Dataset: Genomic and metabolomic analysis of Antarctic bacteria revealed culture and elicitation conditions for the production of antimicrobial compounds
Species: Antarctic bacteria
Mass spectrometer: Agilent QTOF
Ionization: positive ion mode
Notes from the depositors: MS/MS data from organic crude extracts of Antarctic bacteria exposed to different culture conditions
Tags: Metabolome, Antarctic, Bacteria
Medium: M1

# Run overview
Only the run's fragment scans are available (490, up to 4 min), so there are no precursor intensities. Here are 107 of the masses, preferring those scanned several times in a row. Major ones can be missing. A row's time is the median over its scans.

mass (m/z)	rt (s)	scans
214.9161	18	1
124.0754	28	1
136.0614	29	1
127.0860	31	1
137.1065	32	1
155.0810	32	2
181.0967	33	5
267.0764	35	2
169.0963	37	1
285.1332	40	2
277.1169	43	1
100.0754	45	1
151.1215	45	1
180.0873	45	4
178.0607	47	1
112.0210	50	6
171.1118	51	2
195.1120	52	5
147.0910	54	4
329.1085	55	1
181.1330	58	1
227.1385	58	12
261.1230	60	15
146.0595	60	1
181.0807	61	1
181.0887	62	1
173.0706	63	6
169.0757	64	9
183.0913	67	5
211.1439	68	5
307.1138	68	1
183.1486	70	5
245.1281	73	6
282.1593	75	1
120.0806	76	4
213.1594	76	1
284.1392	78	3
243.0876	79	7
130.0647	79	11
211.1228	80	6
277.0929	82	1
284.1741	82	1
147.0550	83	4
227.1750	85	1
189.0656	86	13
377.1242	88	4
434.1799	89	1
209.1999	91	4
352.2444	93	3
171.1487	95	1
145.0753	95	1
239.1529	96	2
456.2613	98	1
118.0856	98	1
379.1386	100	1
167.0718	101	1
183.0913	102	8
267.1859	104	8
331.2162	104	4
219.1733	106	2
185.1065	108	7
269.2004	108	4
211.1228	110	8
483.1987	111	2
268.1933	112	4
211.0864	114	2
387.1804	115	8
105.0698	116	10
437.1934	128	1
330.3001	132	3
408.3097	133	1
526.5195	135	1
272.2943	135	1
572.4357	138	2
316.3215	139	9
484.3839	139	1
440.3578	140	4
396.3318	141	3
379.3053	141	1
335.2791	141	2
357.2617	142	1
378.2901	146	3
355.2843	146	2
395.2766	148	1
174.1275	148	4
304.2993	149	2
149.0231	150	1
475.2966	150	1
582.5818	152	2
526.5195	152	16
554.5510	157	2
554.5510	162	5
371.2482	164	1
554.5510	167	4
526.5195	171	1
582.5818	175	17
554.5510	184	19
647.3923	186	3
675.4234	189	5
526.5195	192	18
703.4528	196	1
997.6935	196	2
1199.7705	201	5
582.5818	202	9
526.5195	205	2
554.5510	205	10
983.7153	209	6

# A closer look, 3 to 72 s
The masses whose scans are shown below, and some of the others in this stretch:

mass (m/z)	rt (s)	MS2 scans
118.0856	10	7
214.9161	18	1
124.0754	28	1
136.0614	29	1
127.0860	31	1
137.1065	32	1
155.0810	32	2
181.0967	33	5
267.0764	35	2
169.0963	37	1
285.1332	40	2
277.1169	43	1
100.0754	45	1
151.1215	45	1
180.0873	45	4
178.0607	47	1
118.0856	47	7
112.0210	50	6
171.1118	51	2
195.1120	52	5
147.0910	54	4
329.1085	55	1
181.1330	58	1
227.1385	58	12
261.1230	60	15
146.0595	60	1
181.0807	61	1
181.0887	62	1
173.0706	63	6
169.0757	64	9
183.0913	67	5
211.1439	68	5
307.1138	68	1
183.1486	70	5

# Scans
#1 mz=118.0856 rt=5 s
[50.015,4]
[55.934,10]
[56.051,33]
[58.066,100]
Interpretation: Ion formula C5H12NO2+; adduct and structure open. (p = 0.92).
Assigned peaks: 58.066 C3H8N+ (loss of C2H4O2)

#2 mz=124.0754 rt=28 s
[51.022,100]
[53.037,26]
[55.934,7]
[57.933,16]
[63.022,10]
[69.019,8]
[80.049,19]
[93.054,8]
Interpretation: Ion C7H10NO+, likely [M+H]+ of C7H9NO; structure open. (p = 0.91).
Ranked candidates for C7H9NO [M+H]+: 4-amino-2-methylphenol, Cc1cc(N)ccc1O (10%) | 5-Amino-2-methylphenol, Cc1ccc(N)cc1O (4%) | 2-Amino-4-methylphenol, Cc1ccc(O)c(N)c1 (3%) | none of these (83%)
Assigned peaks: 80.049 C5H6N+ (loss of C2H4O) | 63.022 C5H3+ (loss of C2H7NO) | 53.037 C4H5+ (loss of C3H5NO) | 51.022 C4H3+ (loss of C3H7NO)

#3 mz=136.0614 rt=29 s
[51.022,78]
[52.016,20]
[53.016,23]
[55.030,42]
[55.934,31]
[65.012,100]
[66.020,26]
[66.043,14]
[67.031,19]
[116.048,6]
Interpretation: Ion formula C5H6N5+; adduct and structure open. (p = 1.00). Likely class: Imidazopyrimidines.
Assigned peaks: 65.012 C3HN2+ (loss of C2H5N3) | 55.030 C2H3N2+ (loss of C3H3N3)

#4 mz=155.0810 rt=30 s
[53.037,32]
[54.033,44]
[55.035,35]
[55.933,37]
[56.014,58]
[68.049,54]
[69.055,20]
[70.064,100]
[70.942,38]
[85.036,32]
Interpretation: Ion C7H11N2O2+, likely [M+H]+ of C7H10N2O2; structure open. (p = 0.99).
Ranked candidates for C7H10N2O2 [M+H]+: Cyclo-prolylglycine, O=C1NCC(=O)N2CCCC12 (19%) | 5-(3-methylazetidin-3-yl)oxy-1,3-oxazole, CC1(Oc2cnco2)CNC1 (5%) | methyl 4-amino-2,3-dihydropyridine-6-carboxylate, COC(=O)C1=NCCC(N)=C1 (4%) | none of these (72%)
Assigned peaks: 70.064 C4H8N+ (loss of C3H3NO2) | 68.049 C4H6N+ (loss of C3H5NO2) | 56.014 C2H2NO+ (loss of C5H9NO) | 54.033 C3H4N+ | 53.037 C4H5+

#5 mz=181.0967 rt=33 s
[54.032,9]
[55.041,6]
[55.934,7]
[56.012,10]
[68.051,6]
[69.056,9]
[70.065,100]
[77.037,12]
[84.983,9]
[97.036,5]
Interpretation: Ion formula C9H13N2O2+; adduct and structure open. (p = 0.99).
Assigned peaks: 77.037 C6H5+ | 70.065 C4H8N+ | 68.051 C4H6N+ | 56.012 C2H2NO+

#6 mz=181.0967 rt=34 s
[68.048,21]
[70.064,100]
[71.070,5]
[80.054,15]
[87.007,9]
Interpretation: Ion formula C9H13N2O2+; adduct and structure open. (p = 0.93).
Assigned peaks: 70.064 C4H8N+ | 68.048 C4H6N+

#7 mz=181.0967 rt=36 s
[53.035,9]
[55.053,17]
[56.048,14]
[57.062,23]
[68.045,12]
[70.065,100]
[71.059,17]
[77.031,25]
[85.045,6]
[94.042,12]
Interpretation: Ion formula C9H13N2O2+; adduct and structure open. (p = 0.99).
Assigned peaks: 71.059 C3H7N2+ | 70.065 C4H8N+ | 56.048 C3H6N+ | 55.053 C4H7+

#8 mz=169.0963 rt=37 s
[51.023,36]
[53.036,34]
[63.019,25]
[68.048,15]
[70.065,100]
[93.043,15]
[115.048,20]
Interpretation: Ion C8H13N2O2+, likely [M+H]+ of C8H12N2O2; structure open. (p = 0.94).
Ranked candidates for C8H12N2O2 [M+H]+: N-prop-2-ynoxypyrrolidine-2-carboxamide, C#CCONC(=O)C1CCCN1 (4%) | (5-pyrrolidin-2-yl-1,2-oxazol-3-yl)methanol, OCc1cc(C2CCCN2)on1 (in silico) (4%) | 3-cyclopropyl-5-methylpiperazine-2,6-dione, CC1NC(C2CC2)C(=O)NC1=O (3%) | none of these (89%)
Assigned peaks: 93.043 C5H5N2+ (loss of C3H8O2) | 70.065 C4H8N+ (loss of C4H5NO2) | 68.048 C4H6N+ | 51.023 C4H3+

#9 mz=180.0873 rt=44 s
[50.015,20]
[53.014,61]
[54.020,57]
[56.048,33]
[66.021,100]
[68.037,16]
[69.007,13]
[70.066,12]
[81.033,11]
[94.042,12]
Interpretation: Ion C7H10N5O+, likely [M+H]+ of C7H9N5O; structure open. (p = 0.90).
Ranked candidates: 7-Ethyl-guanine, CC[n+]1c[nH]c2nc(N)[nH]c(=O)c21 as [M+H]+ (12%) | CN(C)c1nc2nc[nH]c2c(=O)[nH]1 as [M+H]+ (10%) | N2-Ethyl-guanine, CCNc1nc2nc[nH]c2c(=O)[nH]1 as [M+H]+ (3%) | 2-amino-9-ethyl-1,7-dihydropurin-9-ium-6-one, CC[n+]1c[nH]c2c(=O)[nH]c(N)nc21 as [M+H]+ (3%) | none of these (72%)
Assigned peaks: 70.066 C4H8N+ | 69.007 C2HN2O+ | 56.048 C3H6N+ | 53.014 C2HN2+

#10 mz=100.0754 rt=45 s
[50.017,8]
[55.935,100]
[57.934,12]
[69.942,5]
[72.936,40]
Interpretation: Ion formula C5H10NO+; adduct and structure open. Some main peaks are unassigned, so the spectrum may be mixed.

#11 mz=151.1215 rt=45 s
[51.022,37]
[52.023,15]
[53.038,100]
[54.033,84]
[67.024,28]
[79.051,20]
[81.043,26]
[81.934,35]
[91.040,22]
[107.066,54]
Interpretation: Ion C9H15N2+, likely [M+H]+ of C9H14N2; structure open. This scan alone may not settle the call. (p = 0.87).
Ranked candidates for C9H14N2 [M+H]+: 4-methyl-2-prop-2-enyl-2,3-dihydropyridin-6-amine, C=CCC1CC(C)=CC(N)=N1 (6%) | 3-(3-aminocyclohexyl)prop-2-enenitrile, N#CC=CC1CCCC(N)C1 (6%) | none of these (88%)
Assigned peaks: 81.043 C4H5N2+ (loss of C5H10) | 54.033 C3H4N+ (loss of C6H11N) | 53.038 C4H5+ (loss of C5H10N2) | 51.022 C4H3+

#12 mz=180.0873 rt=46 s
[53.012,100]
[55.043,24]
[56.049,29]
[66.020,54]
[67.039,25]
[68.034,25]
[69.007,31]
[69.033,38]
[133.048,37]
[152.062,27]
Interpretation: Best ion formula, uncertain: C7H10N5O+. (p = 0.60).
Ranked candidates for C7H9N5O [M+H]+: 6-ethyl-5-methyl-1H-tetrazolo[1,5-a]pyrimidin-7-one, CCc1c(C)nc2nn[nH]n2c1=O (10%) | none of these (90%)
Assigned peaks: 69.033 C4H5O+ | 69.007 C2HN2O+ | 56.049 C3H6N+ | 53.012 C2HN2+

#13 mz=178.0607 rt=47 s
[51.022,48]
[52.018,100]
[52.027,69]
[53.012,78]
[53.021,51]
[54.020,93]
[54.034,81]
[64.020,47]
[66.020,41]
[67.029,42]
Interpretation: Best ion formula, uncertain: C8H8N3O2+. (p = 0.58).
Assigned peaks: 67.029 C3H3N2+ | 54.034 C3H4N+ | 53.012 C2HN2+ | 52.018 C3H2N+ | 51.022 C4H3+

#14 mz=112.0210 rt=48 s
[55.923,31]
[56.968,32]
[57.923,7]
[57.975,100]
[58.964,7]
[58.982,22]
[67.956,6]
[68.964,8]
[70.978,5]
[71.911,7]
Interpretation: Likely inorganic or metal-containing ion. This scan alone may not settle the call. (p = 0.77)

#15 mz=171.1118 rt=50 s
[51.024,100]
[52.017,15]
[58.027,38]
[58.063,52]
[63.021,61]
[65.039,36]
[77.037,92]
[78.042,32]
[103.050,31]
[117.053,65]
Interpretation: Ion C8H15N2O2+, likely [M+H]+ of C8H14N2O2; structure open. (p = 0.81).
Assigned peaks: 103.050 C3H7N2O2+ (loss of C5H8) | 77.037 C6H5+ | 65.039 C5H5+ | 63.021 C5H3+ | 58.063 C3H8N+ | 58.027 C2H4NO+ | 52.017 C3H2N+ | 51.024 C4H3+

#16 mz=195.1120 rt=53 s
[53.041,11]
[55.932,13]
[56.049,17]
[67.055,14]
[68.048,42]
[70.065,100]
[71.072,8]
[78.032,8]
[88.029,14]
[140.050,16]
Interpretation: Ion C10H15N2O2+, likely [M+H]+ of C10H14N2O2; structure open. (p = 0.72).
Ranked candidates for C10H14N2O2 [M+H]+: O=C1C2CCCN2C(=O)C2CCCN12 (35%) | 2,5-bis(dimethylamino)cyclohexa-2,5-diene-1,4-dione, CN(C)C1=CC(=O)C(N(C)C)=CC1=O (3%) | none of these (62%)
Assigned peaks: 78.032 C5H4N+ | 70.065 C4H8N+ | 67.055 C5H7+ | 56.049 C3H6N+

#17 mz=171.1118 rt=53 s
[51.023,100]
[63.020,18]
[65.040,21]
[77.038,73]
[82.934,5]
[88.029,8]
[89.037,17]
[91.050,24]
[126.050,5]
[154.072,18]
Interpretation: Ion formula C8H15N2O2+; adduct and structure open. (p = 0.96).
Assigned peaks: 91.050 C2H7N2O2+ (loss of C6H8) | 89.037 C7H5+ | 77.038 C6H5+ | 51.023 C4H3+

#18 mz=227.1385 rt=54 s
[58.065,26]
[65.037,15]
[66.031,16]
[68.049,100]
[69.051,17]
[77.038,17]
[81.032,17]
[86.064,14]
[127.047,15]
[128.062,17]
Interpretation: Best ion formula, uncertain: C11H19N2O3+. (p = 0.60). Likely class: Carboxylic acids and derivatives.
Assigned peaks: 81.032 C5H5O+ | 77.038 C6H5+ | 68.049 C4H6N+ | 65.037 C5H5+ | 58.065 C3H8N+

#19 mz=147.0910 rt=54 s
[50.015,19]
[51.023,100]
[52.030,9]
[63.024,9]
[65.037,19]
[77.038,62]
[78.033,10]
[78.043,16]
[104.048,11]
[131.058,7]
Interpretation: Likely Dimethylbenzimidazole, Cc1cc2nc[nH]c2cc1C (C9H10N2, [M+H]+). (p = 0.72).
Ranked candidates for C9H10N2 [M+H]+: Dimethylbenzimidazole, Cc1cc2nc[nH]c2cc1C (72%) | none of these (28%)
Assigned peaks: 104.048 C7H6N+ (loss of C2H5N) | 78.033 C5H4N+ (loss of C4H7N) | 77.038 C6H5+ phenyl | 65.037 C5H5+ (loss of C4H6N2) | 63.024 C5H3+ (loss of C4H8N2) | 51.023 C4H3+ (loss of C5H8N2)

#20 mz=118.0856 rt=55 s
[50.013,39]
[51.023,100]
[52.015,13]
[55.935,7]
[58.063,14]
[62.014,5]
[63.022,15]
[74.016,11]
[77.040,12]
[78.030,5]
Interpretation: Ion formula C5H12NO2+; adduct and structure open. (p = 0.98). Likely class: Carboxylic acids and derivatives. This scan alone may not settle the call.
Assigned peaks: 58.063 C3H8N+ (loss of C2H4O2) | 51.023 C4H3+

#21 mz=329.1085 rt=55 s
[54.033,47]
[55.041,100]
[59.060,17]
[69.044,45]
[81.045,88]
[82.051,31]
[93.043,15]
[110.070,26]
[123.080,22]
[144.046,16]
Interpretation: Low-mass fragments fit 81.045 C4H5N2+, 69.044 C3H5N2+, 59.060 C2H7N2+, 54.033 C3H4N+. Formula: undetermined. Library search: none.

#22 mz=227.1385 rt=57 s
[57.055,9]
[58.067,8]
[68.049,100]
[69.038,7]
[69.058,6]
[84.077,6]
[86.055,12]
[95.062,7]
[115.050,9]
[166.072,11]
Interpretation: Ion C11H19N2O3+, likely [M+H]+ of C11H18N2O3; structure open. (p = 0.91). Likely class: Carboxylic acids and derivatives.
Ranked candidates for C11H18N2O3 [M+H]+: cyclo(L-Leu-L-4-Hyp), CC(C)CC1NC(=O)C2CC(O)CN2C1=O (8%) | CC(C)CC1NC(=O)C2C(O)CCN2C1=O (3%) | none of these (89%)
Assigned peaks: 115.050 C4H7N2O2+ | 95.062 C5H7N2+ | 68.049 C4H6N+ | 58.067 C3H8N+

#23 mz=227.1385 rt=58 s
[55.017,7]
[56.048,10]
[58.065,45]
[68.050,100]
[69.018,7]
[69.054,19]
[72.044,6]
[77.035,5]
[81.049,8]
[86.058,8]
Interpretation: Ion C11H19N2O3+, likely [M+H]+ of C11H18N2O3; structure open. (p = 0.94).
Ranked candidates for C11H18N2O3 [M+H]+: CC(C)CC1NC(=O)C2C(O)CCN2C1=O (10%) | cyclo(L-Leu-L-4-Hyp), CC(C)CC1NC(=O)C2CC(O)CN2C1=O (9%) | CCC(C)C1NC(=O)C2C(O)CCN2C1=O (6%) | CCC(C)C1NC(=O)C2CC(O)CN2C1=O (4%) | none of these (71%)
Assigned peaks: 86.058 C4H8NO+ | 72.044 C3H6NO+ | 68.050 C4H6N+ | 58.065 C3H8N+ | 56.048 C3H6N+ | 55.017 C3H3O+

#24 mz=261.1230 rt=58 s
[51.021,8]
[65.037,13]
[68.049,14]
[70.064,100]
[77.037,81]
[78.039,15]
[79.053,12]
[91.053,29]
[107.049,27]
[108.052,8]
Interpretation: cyclo(tyrosyl-prolyl), O=C1NC(Cc2ccc(O)cc2)C(=O)N2CCCC12 or a close isomer (C14H16N2O3, [M+H]+). (p = 0.91). Likely class: Carboxylic acids and derivatives.
Assigned peaks: 107.049 C7H7O+ | 91.053 C7H7+ | 79.053 C6H7+ | 77.037 C6H5+ | 70.064 C4H8N+ | 68.049 C4H6N+ | 65.037 C5H5+ | 51.021 C4H3+

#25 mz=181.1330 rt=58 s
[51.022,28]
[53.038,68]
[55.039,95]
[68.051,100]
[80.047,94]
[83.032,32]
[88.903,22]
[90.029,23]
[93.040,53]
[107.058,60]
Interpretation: Ion formula C10H17N2O+; adduct and structure open. Some main peaks are unassigned, so the spectrum may be mixed.

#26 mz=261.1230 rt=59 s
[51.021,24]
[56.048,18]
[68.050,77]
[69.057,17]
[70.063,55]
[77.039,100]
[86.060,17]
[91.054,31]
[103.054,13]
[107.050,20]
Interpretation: Ion C14H17N2O3+, likely [M+H]+ of C14H16N2O3; structure open. (p = 0.92).
Ranked candidates for C14H16N2O3 [M+H]+: cyclo(Phe-4-Hyp), O=C1C(Cc2ccccc2)N=C(O)C2CC(O)CN12 (32%) | cyclo(-L-Phe-D-6-Hyp), O=C1C(Cc2ccccc2)N=C(O)C2(O)CCCN12 (7%) | CC12CCC(=O)N1C(Cc1ccccc1)C(=O)N2O (6%) | O=C1NC(Cc2ccccc2)C(=O)N2CCC(O)C12 (5%) | none of these (50%)
Assigned peaks: 107.050 C7H7O+ | 103.054 C8H7+ | 91.054 C7H7+ | 86.060 C4H8NO+ | 77.039 C6H5+ | 70.063 C4H8N+ | 68.050 C4H6N+ | 56.048 C3H6N+

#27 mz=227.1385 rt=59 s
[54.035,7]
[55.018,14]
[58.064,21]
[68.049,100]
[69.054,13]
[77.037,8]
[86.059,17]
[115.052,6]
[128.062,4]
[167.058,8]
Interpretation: Ion C11H19N2O3+, likely [M+H]+ of C11H18N2O3; structure open. (p = 0.93). Likely class: Carboxylic acids and derivatives.
Ranked candidates for C11H18N2O3 [M+H]+: cyclo(L-Leu-L-4-Hyp), CC(C)CC1NC(=O)C2CC(O)CN2C1=O (8%) | CC(C)CC1NC(=O)C2C(O)CCN2C1=O (3%) | none of these (89%)
Assigned peaks: 86.059 C4H8NO+ | 77.037 C6H5+ | 68.049 C4H6N+ | 58.064 C3H8N+ | 55.018 C3H3O+ | 54.035 C3H4N+

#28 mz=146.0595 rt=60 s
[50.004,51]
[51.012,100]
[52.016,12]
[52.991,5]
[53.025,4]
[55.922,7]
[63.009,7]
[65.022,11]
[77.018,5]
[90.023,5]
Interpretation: Best ion formula, uncertain: C9H8NO+. (p = 0.53).
Assigned peaks: 50.004 C3N+ (loss of C6H8O)

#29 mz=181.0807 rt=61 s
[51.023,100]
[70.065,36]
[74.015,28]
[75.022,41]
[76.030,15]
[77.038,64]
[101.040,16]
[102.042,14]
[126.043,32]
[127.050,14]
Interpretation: Losses from the precursor: 3 H2O to 127.050. Low-mass fragments fit 70.065 C4H8N+, 51.023 C4H3+. Often a marker: 70.065 (proline immonium); isomers are possible. Formula: undetermined. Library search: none.

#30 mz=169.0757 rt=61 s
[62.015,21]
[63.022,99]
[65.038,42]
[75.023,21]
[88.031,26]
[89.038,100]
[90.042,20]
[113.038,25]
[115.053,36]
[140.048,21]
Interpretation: Tentatively Norharman, c1ccc2c(c1)[nH]c1cnccc12 (C11H8N2, [M+H]+). (p = 0.53).
Ranked candidates for C11H8N2 [M+H]+: Norharman, c1ccc2c(c1)[nH]c1cnccc12 (53%) | C1=Cc2c[nH]c3cccc(c23)C=N1 (4%) | none of these (43%)
Assigned peaks: 140.048 C10H6N+ (loss of CH3N) | 115.053 C9H7+ (loss of C2H2N2) | 113.038 C9H5+ (loss of C2H4N2) | 89.038 C7H5+ (loss of C4H4N2) | 65.038 C5H5+ | 63.022 C5H3+

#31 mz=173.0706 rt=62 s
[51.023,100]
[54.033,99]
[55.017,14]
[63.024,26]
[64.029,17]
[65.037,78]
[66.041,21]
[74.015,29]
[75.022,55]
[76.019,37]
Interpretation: Ion C10H9N2O+, likely [M+H]+ of C10H8N2O; structure open. (p = 0.83).
Assigned peaks: 65.037 C5H5+ | 63.024 C5H3+ | 55.017 C3H3O+ | 54.033 C3H4N+ | 51.023 C4H3+

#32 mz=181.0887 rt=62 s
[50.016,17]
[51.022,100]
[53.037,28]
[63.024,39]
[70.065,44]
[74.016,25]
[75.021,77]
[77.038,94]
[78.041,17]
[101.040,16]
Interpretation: Formula: undetermined. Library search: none.

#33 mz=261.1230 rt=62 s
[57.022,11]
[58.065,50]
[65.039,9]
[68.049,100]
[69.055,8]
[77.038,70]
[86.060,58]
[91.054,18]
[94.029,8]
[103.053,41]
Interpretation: Ion C14H17N2O3+, likely [M+H]+ of C14H16N2O3; structure open. (p = 0.98).
Ranked candidates for C14H16N2O3 [M+H]+: cyclo(Phe-4-Hyp), O=C1C(Cc2ccccc2)N=C(O)C2CC(O)CN12 (34%) | cyclo(-L-Phe-D-6-Hyp), O=C1C(Cc2ccccc2)N=C(O)C2(O)CCCN12 (7%) | CC12CCC(=O)N1C(Cc1ccccc1)C(=O)N2O (6%) | O=C1NC(Cc2ccccc2)C(=O)N2CCC(O)C12 (5%) | none of these (48%)
Assigned peaks: 103.053 C8H7+ | 94.029 C5H4NO+ | 91.054 C7H7+ | 86.060 C4H8NO+ | 77.038 C6H5+ | 68.049 C4H6N+ | 65.039 C5H5+ | 58.065 C3H8N+

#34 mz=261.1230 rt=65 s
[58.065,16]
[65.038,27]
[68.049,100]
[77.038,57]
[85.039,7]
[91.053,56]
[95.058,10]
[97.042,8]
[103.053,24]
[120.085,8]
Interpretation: Ion C14H17N2O3+, likely [M+H]+ of C14H16N2O3; structure open. (p = 0.94). Likely class: Carboxylic acids and derivatives.
Ranked candidates for C14H16N2O3 [M+H]+: cyclo(Phe-4-Hyp), O=C1C(Cc2ccccc2)N=C(O)C2CC(O)CN12 (32%) | cyclo(-L-Phe-D-6-Hyp), O=C1C(Cc2ccccc2)N=C(O)C2(O)CCCN12 (7%) | CC12CCC(=O)N1C(Cc1ccccc1)C(=O)N2O (6%) | O=C1NC(Cc2ccccc2)C(=O)N2CCC(O)C12 (5%) | none of these (50%)
Assigned peaks: 103.053 C8H7+ | 91.053 C7H7+ | 85.039 C3H5N2O+ | 77.038 C6H5+ | 68.049 C4H6N+ | 65.038 C5H5+ | 58.065 C3H8N+

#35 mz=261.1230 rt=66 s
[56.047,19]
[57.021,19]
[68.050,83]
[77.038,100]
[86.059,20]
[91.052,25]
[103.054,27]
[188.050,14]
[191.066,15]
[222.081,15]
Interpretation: Ion C14H17N2O3+, likely [M+H]+ of C14H16N2O3; structure open. (p = 0.84).
Assigned peaks: 103.054 C8H7+ | 86.059 C4H8NO+ | 77.038 C6H5+ | 68.050 C4H6N+

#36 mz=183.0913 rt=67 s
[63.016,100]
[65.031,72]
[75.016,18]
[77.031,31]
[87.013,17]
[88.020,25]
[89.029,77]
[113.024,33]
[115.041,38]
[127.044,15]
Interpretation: Best ion formula, uncertain: C12H11N2+. This scan alone may not settle the call. Some main peaks are unassigned, so the spectrum may be mixed.

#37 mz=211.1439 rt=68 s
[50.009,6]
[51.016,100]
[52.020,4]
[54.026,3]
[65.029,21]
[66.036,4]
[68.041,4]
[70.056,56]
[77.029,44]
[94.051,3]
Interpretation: Best ion formula, uncertain: C11H19N2O2+. This scan alone may not settle the call. Some main peaks are unassigned, so the spectrum may be mixed.

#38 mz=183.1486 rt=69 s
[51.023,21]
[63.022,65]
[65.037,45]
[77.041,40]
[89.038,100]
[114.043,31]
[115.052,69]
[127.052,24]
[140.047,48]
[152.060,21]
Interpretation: Best ion formula, uncertain: C10H19N2O+. This scan alone may not settle the call. Some main peaks are unassigned, so the spectrum may be mixed.

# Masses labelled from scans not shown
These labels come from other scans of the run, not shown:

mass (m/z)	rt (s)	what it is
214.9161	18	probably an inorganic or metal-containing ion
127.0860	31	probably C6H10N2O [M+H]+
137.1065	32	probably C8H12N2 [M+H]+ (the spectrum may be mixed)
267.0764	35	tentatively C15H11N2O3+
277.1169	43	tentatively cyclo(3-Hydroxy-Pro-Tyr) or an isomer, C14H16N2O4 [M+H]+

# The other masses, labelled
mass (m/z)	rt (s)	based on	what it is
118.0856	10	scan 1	C5H12NO2+
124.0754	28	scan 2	probably C7H9NO [M+H]+
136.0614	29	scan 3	C5H6N5+
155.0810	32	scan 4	probably C7H10N2O2 [M+H]+
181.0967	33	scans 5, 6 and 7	C9H13N2O2+
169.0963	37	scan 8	probably C8H12N2O2 [M+H]+
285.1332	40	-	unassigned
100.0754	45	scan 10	probably C5H10NO+ (the spectrum may be mixed)
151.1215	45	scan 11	probably C9H14N2 [M+H]+
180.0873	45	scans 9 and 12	probably C7H9N5O [M+H]+
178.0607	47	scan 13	tentatively C8H8N3O2+
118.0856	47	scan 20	probably C5H12NO2+
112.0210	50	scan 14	probably an inorganic or metal-containing ion
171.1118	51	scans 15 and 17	probably C8H14N2O2 [M+H]+
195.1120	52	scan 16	probably C10H14N2O2 [M+H]+
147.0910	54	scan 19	likely Dimethylbenzimidazole, C9H10N2 [M+H]+
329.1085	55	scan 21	unassigned
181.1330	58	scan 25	probably C10H17N2O+ (the spectrum may be mixed)
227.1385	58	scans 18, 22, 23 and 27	probably C11H18N2O3 [M+H]+
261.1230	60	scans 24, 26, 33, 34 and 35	cyclo(tyrosyl-prolyl) or an isomer, C14H16N2O3 [M+H]+
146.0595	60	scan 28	tentatively C9H8NO+
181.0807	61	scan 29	unassigned
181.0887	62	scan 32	unassigned
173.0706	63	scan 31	probably C10H8N2O [M+H]+
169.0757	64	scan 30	tentatively Norharman, C11H8N2 [M+H]+
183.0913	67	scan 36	tentatively C12H11N2+ (the spectrum may be mixed)
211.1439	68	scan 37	tentatively C11H19N2O2+ (the spectrum may be mixed)
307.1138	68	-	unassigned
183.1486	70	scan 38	tentatively C10H19N2O+ (the spectrum may be mixed)